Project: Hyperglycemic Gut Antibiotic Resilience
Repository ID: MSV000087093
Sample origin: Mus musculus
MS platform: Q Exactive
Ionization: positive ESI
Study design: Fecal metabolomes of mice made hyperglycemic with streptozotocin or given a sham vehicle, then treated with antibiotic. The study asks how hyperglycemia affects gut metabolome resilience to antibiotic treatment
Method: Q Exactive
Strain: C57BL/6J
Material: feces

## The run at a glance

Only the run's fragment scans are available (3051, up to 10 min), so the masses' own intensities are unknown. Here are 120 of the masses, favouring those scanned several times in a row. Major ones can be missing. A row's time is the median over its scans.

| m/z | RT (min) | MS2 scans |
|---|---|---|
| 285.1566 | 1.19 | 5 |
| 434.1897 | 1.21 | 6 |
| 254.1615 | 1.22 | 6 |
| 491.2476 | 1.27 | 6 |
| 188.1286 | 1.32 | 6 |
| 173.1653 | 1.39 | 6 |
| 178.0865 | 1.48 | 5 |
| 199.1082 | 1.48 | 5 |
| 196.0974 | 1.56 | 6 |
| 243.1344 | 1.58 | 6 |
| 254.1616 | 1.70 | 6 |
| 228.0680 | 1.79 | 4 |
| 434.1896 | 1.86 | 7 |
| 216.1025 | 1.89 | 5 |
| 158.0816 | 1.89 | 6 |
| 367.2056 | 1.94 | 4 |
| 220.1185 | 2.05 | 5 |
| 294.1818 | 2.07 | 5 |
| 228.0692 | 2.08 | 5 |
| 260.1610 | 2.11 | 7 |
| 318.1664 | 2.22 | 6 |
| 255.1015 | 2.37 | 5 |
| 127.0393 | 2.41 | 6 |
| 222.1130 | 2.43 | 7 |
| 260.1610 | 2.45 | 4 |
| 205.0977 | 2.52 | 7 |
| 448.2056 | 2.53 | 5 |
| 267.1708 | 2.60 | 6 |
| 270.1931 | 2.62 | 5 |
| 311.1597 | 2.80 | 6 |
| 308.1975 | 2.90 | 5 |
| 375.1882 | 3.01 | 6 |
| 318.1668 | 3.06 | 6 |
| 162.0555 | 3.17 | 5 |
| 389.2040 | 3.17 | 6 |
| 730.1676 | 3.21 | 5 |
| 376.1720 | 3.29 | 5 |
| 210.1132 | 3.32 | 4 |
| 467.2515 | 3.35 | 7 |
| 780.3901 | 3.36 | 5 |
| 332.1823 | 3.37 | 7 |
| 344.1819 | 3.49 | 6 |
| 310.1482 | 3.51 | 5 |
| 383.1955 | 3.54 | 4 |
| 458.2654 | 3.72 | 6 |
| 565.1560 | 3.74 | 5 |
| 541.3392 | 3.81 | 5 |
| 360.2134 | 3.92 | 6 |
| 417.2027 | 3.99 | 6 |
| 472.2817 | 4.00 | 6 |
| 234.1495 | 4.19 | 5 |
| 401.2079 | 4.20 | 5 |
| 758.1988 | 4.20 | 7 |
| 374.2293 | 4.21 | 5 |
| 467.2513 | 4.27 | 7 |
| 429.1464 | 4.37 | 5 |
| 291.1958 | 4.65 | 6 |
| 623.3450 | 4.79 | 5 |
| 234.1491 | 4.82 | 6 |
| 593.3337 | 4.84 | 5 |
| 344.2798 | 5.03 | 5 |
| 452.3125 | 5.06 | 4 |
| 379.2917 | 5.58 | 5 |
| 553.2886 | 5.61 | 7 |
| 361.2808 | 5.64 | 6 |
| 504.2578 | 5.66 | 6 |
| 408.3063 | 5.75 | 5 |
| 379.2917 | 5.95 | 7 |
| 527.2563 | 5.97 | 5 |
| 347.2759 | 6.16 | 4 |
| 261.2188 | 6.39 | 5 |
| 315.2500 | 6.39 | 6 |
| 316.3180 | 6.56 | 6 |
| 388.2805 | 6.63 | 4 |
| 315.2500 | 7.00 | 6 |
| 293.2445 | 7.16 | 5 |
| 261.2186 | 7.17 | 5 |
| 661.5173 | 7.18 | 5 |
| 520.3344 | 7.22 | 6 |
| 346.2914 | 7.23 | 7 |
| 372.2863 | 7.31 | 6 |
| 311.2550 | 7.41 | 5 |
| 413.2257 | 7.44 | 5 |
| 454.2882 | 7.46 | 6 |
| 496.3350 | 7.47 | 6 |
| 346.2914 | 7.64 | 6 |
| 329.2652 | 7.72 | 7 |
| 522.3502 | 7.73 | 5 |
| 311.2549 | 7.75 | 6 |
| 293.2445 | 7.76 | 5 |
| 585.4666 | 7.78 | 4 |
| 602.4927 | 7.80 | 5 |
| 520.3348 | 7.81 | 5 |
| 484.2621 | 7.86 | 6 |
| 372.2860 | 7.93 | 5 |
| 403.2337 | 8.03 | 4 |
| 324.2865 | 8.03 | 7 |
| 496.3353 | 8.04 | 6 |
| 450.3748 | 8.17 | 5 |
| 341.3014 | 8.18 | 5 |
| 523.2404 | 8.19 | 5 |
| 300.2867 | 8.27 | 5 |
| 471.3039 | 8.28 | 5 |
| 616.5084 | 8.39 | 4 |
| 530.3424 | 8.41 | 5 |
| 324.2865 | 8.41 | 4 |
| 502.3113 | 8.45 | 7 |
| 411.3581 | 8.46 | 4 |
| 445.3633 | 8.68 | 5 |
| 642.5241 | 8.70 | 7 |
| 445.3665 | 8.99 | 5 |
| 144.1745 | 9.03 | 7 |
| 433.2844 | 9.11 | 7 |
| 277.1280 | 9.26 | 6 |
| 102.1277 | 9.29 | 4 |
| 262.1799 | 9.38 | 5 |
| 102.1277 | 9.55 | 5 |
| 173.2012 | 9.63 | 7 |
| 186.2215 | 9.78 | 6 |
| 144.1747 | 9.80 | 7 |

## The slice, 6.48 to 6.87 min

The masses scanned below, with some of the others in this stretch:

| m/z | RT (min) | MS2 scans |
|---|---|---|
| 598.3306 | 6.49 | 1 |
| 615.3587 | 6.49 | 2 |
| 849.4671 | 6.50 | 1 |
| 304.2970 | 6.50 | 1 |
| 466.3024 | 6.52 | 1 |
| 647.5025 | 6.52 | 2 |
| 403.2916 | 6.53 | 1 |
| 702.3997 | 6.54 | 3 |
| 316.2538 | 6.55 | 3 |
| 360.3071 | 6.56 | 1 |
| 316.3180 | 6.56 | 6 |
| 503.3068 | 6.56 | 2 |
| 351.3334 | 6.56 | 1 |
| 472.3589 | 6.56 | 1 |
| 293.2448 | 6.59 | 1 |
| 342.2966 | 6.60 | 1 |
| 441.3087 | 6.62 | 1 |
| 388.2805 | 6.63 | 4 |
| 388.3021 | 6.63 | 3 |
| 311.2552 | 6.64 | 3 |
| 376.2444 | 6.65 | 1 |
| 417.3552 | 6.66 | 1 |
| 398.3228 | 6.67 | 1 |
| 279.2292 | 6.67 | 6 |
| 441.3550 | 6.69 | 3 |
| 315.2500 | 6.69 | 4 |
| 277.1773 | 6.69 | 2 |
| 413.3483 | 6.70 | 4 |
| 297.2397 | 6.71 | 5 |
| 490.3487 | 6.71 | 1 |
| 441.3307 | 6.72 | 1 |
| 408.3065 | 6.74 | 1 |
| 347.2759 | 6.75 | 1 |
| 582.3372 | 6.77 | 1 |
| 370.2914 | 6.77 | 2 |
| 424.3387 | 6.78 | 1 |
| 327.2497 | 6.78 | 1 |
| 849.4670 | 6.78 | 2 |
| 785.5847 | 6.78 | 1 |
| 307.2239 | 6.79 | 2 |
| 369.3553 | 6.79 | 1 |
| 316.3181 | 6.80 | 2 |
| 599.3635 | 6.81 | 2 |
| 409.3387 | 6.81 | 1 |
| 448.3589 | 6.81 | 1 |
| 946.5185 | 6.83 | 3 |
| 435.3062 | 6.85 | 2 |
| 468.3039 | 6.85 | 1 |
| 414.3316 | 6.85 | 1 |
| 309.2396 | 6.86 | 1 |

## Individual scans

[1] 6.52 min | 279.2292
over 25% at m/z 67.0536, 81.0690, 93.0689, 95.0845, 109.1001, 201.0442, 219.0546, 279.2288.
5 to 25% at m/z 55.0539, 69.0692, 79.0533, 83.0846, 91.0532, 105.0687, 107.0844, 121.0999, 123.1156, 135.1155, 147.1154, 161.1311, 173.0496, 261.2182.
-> Ion formula probably C18H31O2+. A better scan would help confirm this. Estimated probability 0.78.
Annotated peaks: m/z 55.0539 C4H7+; m/z 67.0536 C5H7+; m/z 69.0692 C5H9+; m/z 79.0533 C6H7+; m/z 81.0690 C6H9+; m/z 83.0846 C6H11+; m/z 91.0532 C7H7+; m/z 93.0689 C7H9+; m/z 95.0845 C7H11+; m/z 105.0687 C8H9+; m/z 107.0844 C8H11+; m/z 109.1001 C8H13+; m/z 121.0999 C9H13+; m/z 123.1156 C9H15+; m/z 135.1155 C10H15+; m/z 147.1154 C11H15+; m/z 161.1311 C12H17+; m/z 261.2182 C18H29O+ (H2O lost); m/z 279.2288 C18H31O2+ (precursor)

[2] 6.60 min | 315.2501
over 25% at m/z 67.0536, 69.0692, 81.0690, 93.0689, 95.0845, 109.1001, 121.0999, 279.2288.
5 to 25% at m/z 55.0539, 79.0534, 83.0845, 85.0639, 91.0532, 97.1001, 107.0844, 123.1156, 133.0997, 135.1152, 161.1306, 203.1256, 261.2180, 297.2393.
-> Ion formula probably C18H35O4+. A better scan would help confirm this. Estimated probability 0.85.
Annotated peaks: m/z 55.0539 C4H7+; m/z 67.0536 C5H7+; m/z 69.0692 C5H9+; m/z 79.0534 C6H7+; m/z 81.0690 C6H9+; m/z 83.0845 C6H11+; m/z 85.0639 C5H9O+; m/z 91.0532 C7H7+; m/z 93.0689 C7H9+; m/z 95.0845 C7H11+; m/z 97.1001 C7H13+; m/z 107.0844 C8H11+; m/z 109.1001 C8H13+; m/z 121.0999 C9H13+; m/z 123.1156 C9H15+; m/z 133.0997 C10H13+; m/z 135.1152 C10H15+; m/z 161.1306 C12H17+; m/z 203.1256 C10H19O4+; m/z 279.2288 C18H31O2+ (2 H2O lost); m/z 297.2393 C18H33O3+ (H2O lost)

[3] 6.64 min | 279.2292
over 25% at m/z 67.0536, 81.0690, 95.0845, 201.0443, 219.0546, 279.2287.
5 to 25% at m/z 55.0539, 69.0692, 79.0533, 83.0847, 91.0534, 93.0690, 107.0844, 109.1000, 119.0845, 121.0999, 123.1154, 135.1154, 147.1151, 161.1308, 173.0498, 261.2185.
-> Ion formula C18H31O2+; adduct and structure open. Estimated probability 1.00.
Annotated peaks: m/z 55.0539 C4H7+; m/z 67.0536 C5H7+; m/z 69.0692 C5H9+; m/z 79.0533 C6H7+; m/z 81.0690 C6H9+; m/z 83.0847 C6H11+; m/z 91.0534 C7H7+; m/z 93.0690 C7H9+; m/z 95.0845 C7H11+; m/z 107.0844 C8H11+; m/z 109.1000 C8H13+; m/z 119.0845 C9H11+; m/z 121.0999 C9H13+; m/z 123.1154 C9H15+; m/z 135.1154 C10H15+; m/z 147.1151 C11H15+; m/z 161.1308 C12H17+; m/z 261.2185 C18H29O+ (H2O lost); m/z 279.2287 C18H31O2+ (precursor)

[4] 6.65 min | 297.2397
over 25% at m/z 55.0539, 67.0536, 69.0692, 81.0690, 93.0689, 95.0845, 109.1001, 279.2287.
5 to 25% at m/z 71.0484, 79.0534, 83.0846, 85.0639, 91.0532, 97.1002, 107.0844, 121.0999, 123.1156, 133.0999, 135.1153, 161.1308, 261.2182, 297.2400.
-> Ion formula C18H33O3+; adduct and structure open. A better scan would help confirm this. Estimated probability 0.91.
Annotated peaks: m/z 55.0539 C4H7+; m/z 67.0536 C5H7+; m/z 69.0692 C5H9+; m/z 71.0484 C4H7O+; m/z 79.0534 C6H7+; m/z 81.0690 C6H9+; m/z 83.0846 C6H11+; m/z 85.0639 C5H9O+; m/z 91.0532 C7H7+; m/z 93.0689 C7H9+; m/z 95.0845 C7H11+; m/z 97.1002 C7H13+; m/z 107.0844 C8H11+; m/z 109.1001 C8H13+; m/z 121.0999 C9H13+; m/z 123.1156 C9H15+; m/z 133.0999 C10H13+; m/z 135.1153 C10H15+; m/z 161.1308 C12H17+; m/z 261.2182 C18H29O+ (2 H2O lost); m/z 279.2287 C18H31O2+ (H2O lost); m/z 297.2400 C18H33O3+ (precursor)

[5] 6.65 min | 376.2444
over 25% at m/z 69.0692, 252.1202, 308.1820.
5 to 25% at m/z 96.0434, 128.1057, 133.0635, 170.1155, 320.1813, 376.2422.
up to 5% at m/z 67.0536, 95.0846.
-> Ion formula C22H34NO4+; adduct and structure open. A better scan would help confirm this. Estimated probability 0.91.
Annotated peaks: m/z 67.0536 C5H7+; m/z 69.0692 C5H9+; m/z 95.0846 C7H11+; m/z 96.0434 C5H6NO+; m/z 128.1057 C7H14NO+; m/z 133.0635 C9H9O+; m/z 170.1155 C9H16NO2+; m/z 252.1202 C13H18NO4+; m/z 308.1820 C17H26NO4+ (C5H8 lost)

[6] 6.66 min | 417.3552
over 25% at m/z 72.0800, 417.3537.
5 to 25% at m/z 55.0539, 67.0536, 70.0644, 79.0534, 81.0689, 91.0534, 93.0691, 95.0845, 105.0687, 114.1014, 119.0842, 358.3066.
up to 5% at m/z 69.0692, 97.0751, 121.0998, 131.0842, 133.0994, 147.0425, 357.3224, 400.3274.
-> Likely formula C25H44N4O ([M+H]+, ion C25H45N4O+). Estimated probability 0.77.
Annotated peaks: m/z 55.0539 C4H7+; m/z 67.0536 C5H7+; m/z 69.0692 C5H9+; m/z 70.0644 C4H8N+; m/z 72.0800 C4H10N+; m/z 79.0534 C6H7+; m/z 81.0689 C6H9+; m/z 91.0534 C7H7+; m/z 93.0691 C7H9+; m/z 95.0845 C7H11+; m/z 97.0751 C5H9N2+; m/z 105.0687 C8H9+; m/z 114.1014 C5H12N3+; m/z 119.0842 C9H11+; m/z 121.0998 C9H13+; m/z 131.0842 C10H11+; m/z 133.0994 C10H13+; m/z 357.3224 C24H41N2+ (CH4N2O lost); m/z 358.3066 C24H40NO+ (CH5N3 lost); m/z 400.3274 C25H42N3O+ (NH3 lost); m/z 417.3537 C25H45N4O+ (precursor)

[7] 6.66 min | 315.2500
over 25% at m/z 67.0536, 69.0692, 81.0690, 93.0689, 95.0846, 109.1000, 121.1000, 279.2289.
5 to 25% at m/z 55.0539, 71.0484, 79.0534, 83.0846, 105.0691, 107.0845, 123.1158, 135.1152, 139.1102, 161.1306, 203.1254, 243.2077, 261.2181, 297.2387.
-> Ion formula probably C18H35O4+. A better scan would help confirm this. Estimated probability 0.72.
Annotated peaks: m/z 55.0539 C4H7+; m/z 67.0536 C5H7+; m/z 69.0692 C5H9+; m/z 71.0484 C4H7O+; m/z 79.0534 C6H7+; m/z 81.0690 C6H9+; m/z 83.0846 C6H11+; m/z 93.0689 C7H9+; m/z 95.0846 C7H11+; m/z 105.0691 C8H9+; m/z 107.0845 C8H11+; m/z 109.1000 C8H13+; m/z 121.1000 C9H13+; m/z 123.1158 C9H15+; m/z 135.1152 C10H15+; m/z 139.1102 C9H15O+; m/z 161.1306 C12H17+; m/z 203.1254 C10H19O4+; m/z 261.2181 C18H29O+ (3 H2O lost); m/z 279.2289 C18H31O2+ (2 H2O lost)

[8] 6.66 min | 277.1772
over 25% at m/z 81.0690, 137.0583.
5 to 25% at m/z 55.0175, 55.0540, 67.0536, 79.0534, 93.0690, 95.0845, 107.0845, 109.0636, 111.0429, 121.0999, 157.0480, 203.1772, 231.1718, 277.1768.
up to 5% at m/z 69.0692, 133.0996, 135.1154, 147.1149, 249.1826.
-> Ion formula probably C17H25O3+. Another ion of the same compound would help confirm this. Estimated probability 0.58.
Annotated peaks: m/z 55.0175 C3H3O+; m/z 55.0540 C4H7+; m/z 67.0536 C5H7+; m/z 69.0692 C5H9+; m/z 79.0534 C6H7+; m/z 81.0690 C6H9+; m/z 93.0690 C7H9+; m/z 95.0845 C7H11+; m/z 107.0845 C8H11+; m/z 109.0636 C7H9O+; m/z 111.0429 C6H7O2+; m/z 121.0999 C9H13+; m/z 133.0996 C10H13+; m/z 135.1154 C10H15+; m/z 137.0583 C8H9O2+; m/z 147.1149 C11H15+; m/z 203.1772 C15H23+ (C2H2O3 lost); m/z 231.1718 C16H23O+ (CH2O2 lost); m/z 249.1826 C16H25O2+ (CO lost); m/z 277.1768 C17H25O3+ (precursor)

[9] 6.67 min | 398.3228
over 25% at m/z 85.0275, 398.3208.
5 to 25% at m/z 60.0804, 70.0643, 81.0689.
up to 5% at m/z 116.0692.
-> Ion formula C23H44NO4+; adduct and structure open. Estimated probability 1.00. Likely class: Fatty Acyls.
Annotated peaks: m/z 60.0804 C3H10N+; m/z 70.0643 C4H8N+; m/z 81.0689 C6H9+; m/z 85.0275 C4H5O2+; m/z 116.0692 C5H10NO2+

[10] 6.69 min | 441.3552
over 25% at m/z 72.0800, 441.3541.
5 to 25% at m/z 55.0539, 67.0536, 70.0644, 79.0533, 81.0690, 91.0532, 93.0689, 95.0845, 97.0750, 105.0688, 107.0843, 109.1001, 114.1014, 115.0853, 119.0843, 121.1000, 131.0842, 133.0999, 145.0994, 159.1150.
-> Likely formula C27H44N4O ([M+H]+, ion C27H45N4O+). Estimated probability 0.91.
Annotated peaks: m/z 55.0539 C4H7+; m/z 67.0536 C5H7+; m/z 70.0644 C4H8N+; m/z 72.0800 C4H10N+; m/z 79.0533 C6H7+; m/z 81.0690 C6H9+; m/z 91.0532 C7H7+; m/z 93.0689 C7H9+; m/z 95.0845 C7H11+; m/z 97.0750 C5H9N2+; m/z 105.0688 C8H9+; m/z 107.0843 C8H11+; m/z 109.1001 C8H13+; m/z 114.1014 C5H12N3+; m/z 115.0853 C5H11N2O+; m/z 119.0843 C9H11+; m/z 121.1000 C9H13+; m/z 131.0842 C10H11+; m/z 133.0999 C10H13+; m/z 145.0994 C11H13+; m/z 159.1150 C12H15+; m/z 441.3541 C27H45N4O+ (precursor)

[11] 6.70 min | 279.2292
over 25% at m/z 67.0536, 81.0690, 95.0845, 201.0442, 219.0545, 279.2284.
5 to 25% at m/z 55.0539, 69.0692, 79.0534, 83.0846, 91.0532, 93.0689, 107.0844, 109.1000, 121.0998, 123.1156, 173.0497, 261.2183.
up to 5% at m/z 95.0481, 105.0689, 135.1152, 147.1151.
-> Ion formula C18H31O2+; adduct and structure open.

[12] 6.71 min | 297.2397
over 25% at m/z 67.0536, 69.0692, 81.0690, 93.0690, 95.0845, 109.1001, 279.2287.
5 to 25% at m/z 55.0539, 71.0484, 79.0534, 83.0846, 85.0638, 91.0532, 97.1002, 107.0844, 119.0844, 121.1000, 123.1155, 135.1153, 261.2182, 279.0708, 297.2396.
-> Ion formula probably C18H33O3+. A better scan would help confirm this. Estimated probability 0.90.
Annotated peaks: m/z 55.0539 C4H7+; m/z 67.0536 C5H7+; m/z 69.0692 C5H9+; m/z 71.0484 C4H7O+; m/z 79.0534 C6H7+; m/z 81.0690 C6H9+; m/z 83.0846 C6H11+; m/z 85.0638 C5H9O+; m/z 91.0532 C7H7+; m/z 93.0690 C7H9+; m/z 95.0845 C7H11+; m/z 97.1002 C7H13+; m/z 107.0844 C8H11+; m/z 109.1001 C8H13+; m/z 119.0844 C9H11+; m/z 121.1000 C9H13+; m/z 123.1155 C9H15+; m/z 135.1153 C10H15+; m/z 261.2182 C18H29O+ (2 H2O lost); m/z 279.2287 C18H31O2+ (H2O lost); m/z 297.2396 C18H33O3+ (precursor)

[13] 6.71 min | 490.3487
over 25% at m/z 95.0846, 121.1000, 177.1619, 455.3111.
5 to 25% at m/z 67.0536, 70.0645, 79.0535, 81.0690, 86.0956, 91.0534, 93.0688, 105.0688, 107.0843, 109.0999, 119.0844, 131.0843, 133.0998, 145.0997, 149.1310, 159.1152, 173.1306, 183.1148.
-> Ion formula C29H48NO5+; adduct and structure open. A better scan would help confirm this. Estimated probability 0.97.
Annotated peaks: m/z 67.0536 C5H7+; m/z 79.0535 C6H7+; m/z 81.0690 C6H9+; m/z 91.0534 C7H7+; m/z 93.0688 C7H9+; m/z 95.0846 C7H11+; m/z 105.0688 C8H9+; m/z 107.0843 C8H11+; m/z 109.0999 C8H13+; m/z 119.0844 C9H11+; m/z 121.1000 C9H13+; m/z 131.0843 C10H11+; m/z 133.0998 C10H13+; m/z 145.0997 C11H13+; m/z 149.1310 C11H17+; m/z 159.1152 C12H15+; m/z 173.1306 C13H17+; m/z 177.1619 C13H21+; m/z 183.1148 C14H15+; m/z 455.3111 C29H43O4+ (H2O + NH3 lost)

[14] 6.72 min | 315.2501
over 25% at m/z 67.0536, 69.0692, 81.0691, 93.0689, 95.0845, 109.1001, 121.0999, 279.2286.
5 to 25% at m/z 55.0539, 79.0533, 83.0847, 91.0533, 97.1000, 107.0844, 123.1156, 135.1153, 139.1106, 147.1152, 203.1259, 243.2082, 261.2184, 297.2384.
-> Ion formula probably C18H35O4+. A better scan would help confirm this. Estimated probability 0.86.
Annotated peaks: m/z 55.0539 C4H7+; m/z 67.0536 C5H7+; m/z 69.0692 C5H9+; m/z 79.0533 C6H7+; m/z 81.0691 C6H9+; m/z 83.0847 C6H11+; m/z 91.0533 C7H7+; m/z 93.0689 C7H9+; m/z 95.0845 C7H11+; m/z 97.1000 C7H13+; m/z 107.0844 C8H11+; m/z 109.1001 C8H13+; m/z 121.0999 C9H13+; m/z 123.1156 C9H15+; m/z 135.1153 C10H15+; m/z 139.1106 C9H15O+; m/z 147.1152 C11H15+; m/z 203.1259 C10H19O4+; m/z 243.2082 C18H27+; m/z 261.2184 C18H29O+ (3 H2O lost); m/z 279.2286 C18H31O2+ (2 H2O lost)

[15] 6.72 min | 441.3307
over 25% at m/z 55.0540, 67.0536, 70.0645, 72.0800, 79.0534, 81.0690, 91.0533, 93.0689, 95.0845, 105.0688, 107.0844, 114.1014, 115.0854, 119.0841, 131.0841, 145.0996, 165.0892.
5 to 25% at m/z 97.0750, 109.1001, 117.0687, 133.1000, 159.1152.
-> Small ions: 115.0854 C5H11N2O+, 72.0800 C4H10N+, 70.0645 C4H8N+, 55.0540 C4H7+. Often a marker: 70.0645 (proline immonium); isomers are possible.

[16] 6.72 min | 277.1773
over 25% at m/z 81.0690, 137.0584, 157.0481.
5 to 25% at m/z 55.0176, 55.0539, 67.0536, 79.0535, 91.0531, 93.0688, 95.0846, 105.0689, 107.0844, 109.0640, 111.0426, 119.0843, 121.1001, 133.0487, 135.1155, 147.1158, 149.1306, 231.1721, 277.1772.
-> Ion formula C17H25O3+; adduct and structure open. Estimated probability 1.00.
Annotated peaks: m/z 55.0176 C3H3O+; m/z 55.0539 C4H7+; m/z 67.0536 C5H7+; m/z 79.0535 C6H7+; m/z 81.0690 C6H9+; m/z 91.0531 C7H7+; m/z 93.0688 C7H9+; m/z 95.0846 C7H11+; m/z 105.0689 C8H9+; m/z 107.0844 C8H11+; m/z 109.0640 C7H9O+; m/z 111.0426 C6H7O2+; m/z 119.0843 C9H11+; m/z 121.1001 C9H13+; m/z 135.1155 C10H15+; m/z 137.0584 C8H9O2+; m/z 147.1158 C11H15+; m/z 149.1306 C11H17+; m/z 231.1721 C16H23O+ (CH2O2 lost); m/z 277.1772 C17H25O3+ (precursor)

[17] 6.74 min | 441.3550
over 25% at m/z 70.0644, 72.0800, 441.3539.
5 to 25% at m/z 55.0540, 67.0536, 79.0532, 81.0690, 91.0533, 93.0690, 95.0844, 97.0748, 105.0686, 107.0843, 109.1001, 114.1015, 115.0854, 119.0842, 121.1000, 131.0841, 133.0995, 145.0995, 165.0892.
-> Likely formula C27H44N4O ([M+H]+, ion C27H45N4O+). A better scan would help confirm this. Estimated probability 0.85.
Annotated peaks: m/z 55.0540 C4H7+; m/z 67.0536 C5H7+; m/z 70.0644 C4H8N+; m/z 72.0800 C4H10N+; m/z 79.0532 C6H7+; m/z 81.0690 C6H9+; m/z 91.0533 C7H7+; m/z 93.0690 C7H9+; m/z 95.0844 C7H11+; m/z 97.0748 C5H9N2+; m/z 105.0686 C8H9+; m/z 107.0843 C8H11+; m/z 109.1001 C8H13+; m/z 114.1015 C5H12N3+; m/z 115.0854 C5H11N2O+; m/z 119.0842 C9H11+; m/z 121.1000 C9H13+; m/z 131.0841 C10H11+; m/z 133.0995 C10H13+; m/z 145.0995 C11H13+; m/z 441.3539 C27H45N4O+ (precursor)

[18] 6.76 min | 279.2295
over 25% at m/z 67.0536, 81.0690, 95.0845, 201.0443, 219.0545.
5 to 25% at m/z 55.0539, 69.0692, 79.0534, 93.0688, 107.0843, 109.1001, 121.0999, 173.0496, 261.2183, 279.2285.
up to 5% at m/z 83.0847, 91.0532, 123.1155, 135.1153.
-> Ion formula C18H31O2+; adduct and structure open.

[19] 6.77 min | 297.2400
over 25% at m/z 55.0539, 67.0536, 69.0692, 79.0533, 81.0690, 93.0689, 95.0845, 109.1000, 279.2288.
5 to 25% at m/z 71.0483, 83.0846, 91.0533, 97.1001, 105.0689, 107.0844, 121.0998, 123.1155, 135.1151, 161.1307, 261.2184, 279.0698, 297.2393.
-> Ion formula probably C18H33O3+. A better scan would help confirm this. Estimated probability 0.90.
Annotated peaks: m/z 55.0539 C4H7+; m/z 67.0536 C5H7+; m/z 69.0692 C5H9+; m/z 71.0483 C4H7O+; m/z 79.0533 C6H7+; m/z 81.0690 C6H9+; m/z 83.0846 C6H11+; m/z 91.0533 C7H7+; m/z 93.0689 C7H9+; m/z 95.0845 C7H11+; m/z 97.1001 C7H13+; m/z 105.0689 C8H9+; m/z 107.0844 C8H11+; m/z 109.1000 C8H13+; m/z 121.0998 C9H13+; m/z 123.1155 C9H15+; m/z 135.1151 C10H15+; m/z 161.1307 C12H17+; m/z 261.2184 C18H29O+ (2 H2O lost); m/z 279.2288 C18H31O2+ (H2O lost); m/z 297.2393 C18H33O3+ (precursor)

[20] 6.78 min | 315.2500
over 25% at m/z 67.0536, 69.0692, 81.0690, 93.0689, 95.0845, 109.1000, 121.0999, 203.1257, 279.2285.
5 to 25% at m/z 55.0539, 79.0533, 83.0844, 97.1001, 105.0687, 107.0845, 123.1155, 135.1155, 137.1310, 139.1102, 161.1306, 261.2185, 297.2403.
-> Ion formula probably C18H35O4+. A better scan would help confirm this. Estimated probability 0.74.
Annotated peaks: m/z 55.0539 C4H7+; m/z 67.0536 C5H7+; m/z 69.0692 C5H9+; m/z 79.0533 C6H7+; m/z 81.0690 C6H9+; m/z 83.0844 C6H11+; m/z 93.0689 C7H9+; m/z 95.0845 C7H11+; m/z 97.1001 C7H13+; m/z 105.0687 C8H9+; m/z 107.0845 C8H11+; m/z 109.1000 C8H13+; m/z 121.0999 C9H13+; m/z 123.1155 C9H15+; m/z 135.1155 C10H15+; m/z 137.1310 C10H17+; m/z 139.1102 C9H15O+; m/z 161.1306 C12H17+; m/z 203.1257 C10H19O4+; m/z 261.2185 C18H29O+ (3 H2O lost); m/z 279.2285 C18H31O2+ (2 H2O lost); m/z 297.2403 C18H33O3+ (H2O lost)

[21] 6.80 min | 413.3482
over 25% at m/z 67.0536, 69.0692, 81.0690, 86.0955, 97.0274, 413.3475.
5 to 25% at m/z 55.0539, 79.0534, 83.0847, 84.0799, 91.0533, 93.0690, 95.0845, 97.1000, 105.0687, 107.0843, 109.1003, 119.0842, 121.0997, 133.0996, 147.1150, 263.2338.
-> Small ions: 97.1000 C7H13+, 86.0955 C5H12N+, 84.0799 C5H10N+, 83.0847 C6H11+, 69.0692 C5H9+, 55.0539 C4H7+. Often a marker: 86.0955 (leucine or isoleucine immonium); isomers are possible. Candidate ion formulas, none certain: C22H45N4O3+ 0.25.

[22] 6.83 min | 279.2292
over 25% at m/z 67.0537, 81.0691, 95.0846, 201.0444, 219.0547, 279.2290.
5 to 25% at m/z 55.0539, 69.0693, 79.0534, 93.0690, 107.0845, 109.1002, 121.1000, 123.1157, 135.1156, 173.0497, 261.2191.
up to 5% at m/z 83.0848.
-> Ion formula C18H31O2+; adduct and structure open.

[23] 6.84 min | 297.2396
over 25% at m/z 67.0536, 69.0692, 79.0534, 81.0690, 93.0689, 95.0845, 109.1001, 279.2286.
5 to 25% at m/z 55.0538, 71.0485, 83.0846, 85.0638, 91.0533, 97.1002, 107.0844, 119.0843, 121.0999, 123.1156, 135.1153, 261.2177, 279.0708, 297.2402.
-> Ion formula probably C18H33O3+. A better scan would help confirm this. Estimated probability 0.85.
Annotated peaks: m/z 55.0538 C4H7+; m/z 67.0536 C5H7+; m/z 69.0692 C5H9+; m/z 71.0485 C4H7O+; m/z 79.0534 C6H7+; m/z 81.0690 C6H9+; m/z 83.0846 C6H11+; m/z 85.0638 C5H9O+; m/z 91.0533 C7H7+; m/z 93.0689 C7H9+; m/z 95.0845 C7H11+; m/z 97.1002 C7H13+; m/z 107.0844 C8H11+; m/z 109.1001 C8H13+; m/z 119.0843 C9H11+; m/z 121.0999 C9H13+; m/z 123.1156 C9H15+; m/z 135.1153 C10H15+; m/z 279.2286 C18H31O2+ (H2O lost); m/z 297.2402 C18H33O3+ (precursor)

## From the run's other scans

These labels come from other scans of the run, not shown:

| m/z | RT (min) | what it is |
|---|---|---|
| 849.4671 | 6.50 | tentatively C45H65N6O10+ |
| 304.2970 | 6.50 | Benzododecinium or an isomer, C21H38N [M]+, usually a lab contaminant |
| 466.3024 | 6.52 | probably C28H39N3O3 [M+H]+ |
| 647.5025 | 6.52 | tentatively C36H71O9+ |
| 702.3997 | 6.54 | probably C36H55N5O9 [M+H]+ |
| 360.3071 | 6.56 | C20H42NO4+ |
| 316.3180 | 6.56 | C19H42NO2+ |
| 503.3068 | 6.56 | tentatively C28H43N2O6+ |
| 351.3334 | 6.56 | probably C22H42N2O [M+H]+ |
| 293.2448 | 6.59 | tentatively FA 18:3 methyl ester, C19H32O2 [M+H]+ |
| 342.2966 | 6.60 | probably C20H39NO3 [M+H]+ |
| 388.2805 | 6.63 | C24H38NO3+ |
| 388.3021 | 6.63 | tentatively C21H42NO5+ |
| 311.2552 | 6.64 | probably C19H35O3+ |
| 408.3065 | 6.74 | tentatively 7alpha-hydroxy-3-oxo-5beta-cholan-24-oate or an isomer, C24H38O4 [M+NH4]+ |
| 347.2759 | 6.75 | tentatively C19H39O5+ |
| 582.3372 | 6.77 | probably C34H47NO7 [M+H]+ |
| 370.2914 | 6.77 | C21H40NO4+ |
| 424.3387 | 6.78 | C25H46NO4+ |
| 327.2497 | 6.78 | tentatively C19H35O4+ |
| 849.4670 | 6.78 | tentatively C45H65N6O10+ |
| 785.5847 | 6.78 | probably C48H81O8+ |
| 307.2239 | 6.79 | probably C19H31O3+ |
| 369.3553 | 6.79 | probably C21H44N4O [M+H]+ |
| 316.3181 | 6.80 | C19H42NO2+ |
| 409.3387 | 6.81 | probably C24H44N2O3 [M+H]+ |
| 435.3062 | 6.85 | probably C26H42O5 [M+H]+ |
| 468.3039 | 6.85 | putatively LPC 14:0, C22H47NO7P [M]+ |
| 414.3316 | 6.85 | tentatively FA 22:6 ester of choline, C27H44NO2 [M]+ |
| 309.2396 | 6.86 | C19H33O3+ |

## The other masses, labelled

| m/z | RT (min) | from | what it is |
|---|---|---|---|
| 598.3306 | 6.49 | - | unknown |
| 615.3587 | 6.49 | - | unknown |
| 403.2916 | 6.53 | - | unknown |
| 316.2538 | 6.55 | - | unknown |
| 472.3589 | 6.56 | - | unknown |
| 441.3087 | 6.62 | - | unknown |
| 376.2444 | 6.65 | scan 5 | probably C22H34NO4+ |
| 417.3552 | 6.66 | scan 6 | probably C25H44N4O [M+H]+ |
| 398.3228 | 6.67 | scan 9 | C23H44NO4+ |
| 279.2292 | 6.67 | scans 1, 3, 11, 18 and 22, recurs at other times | tentatively C18H31O2+ (perhaps background, or a peak's tail) |
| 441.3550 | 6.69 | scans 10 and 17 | probably C27H44N4O [M+H]+ |
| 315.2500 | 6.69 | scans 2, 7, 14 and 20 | tentatively C18H35O4+ |
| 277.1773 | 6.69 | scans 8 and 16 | tentatively C17H25O3+ |
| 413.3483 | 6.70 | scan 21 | unknown |
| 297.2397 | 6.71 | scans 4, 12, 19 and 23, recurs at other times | probably C18H33O3+ (perhaps background, or a peak's tail) |
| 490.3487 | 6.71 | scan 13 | probably C29H48NO5+ |
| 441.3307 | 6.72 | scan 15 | unknown |
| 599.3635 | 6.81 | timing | probably [M+NH4]+ of the molecule that gives 582.3372 (C34H47NO7) |
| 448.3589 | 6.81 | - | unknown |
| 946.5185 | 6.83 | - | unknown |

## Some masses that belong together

- At 6.77 min, 2 masses probably come from one molecule, C34H47NO7: 582.3372 [M+H]+ and 599.3635 [M+NH4]+.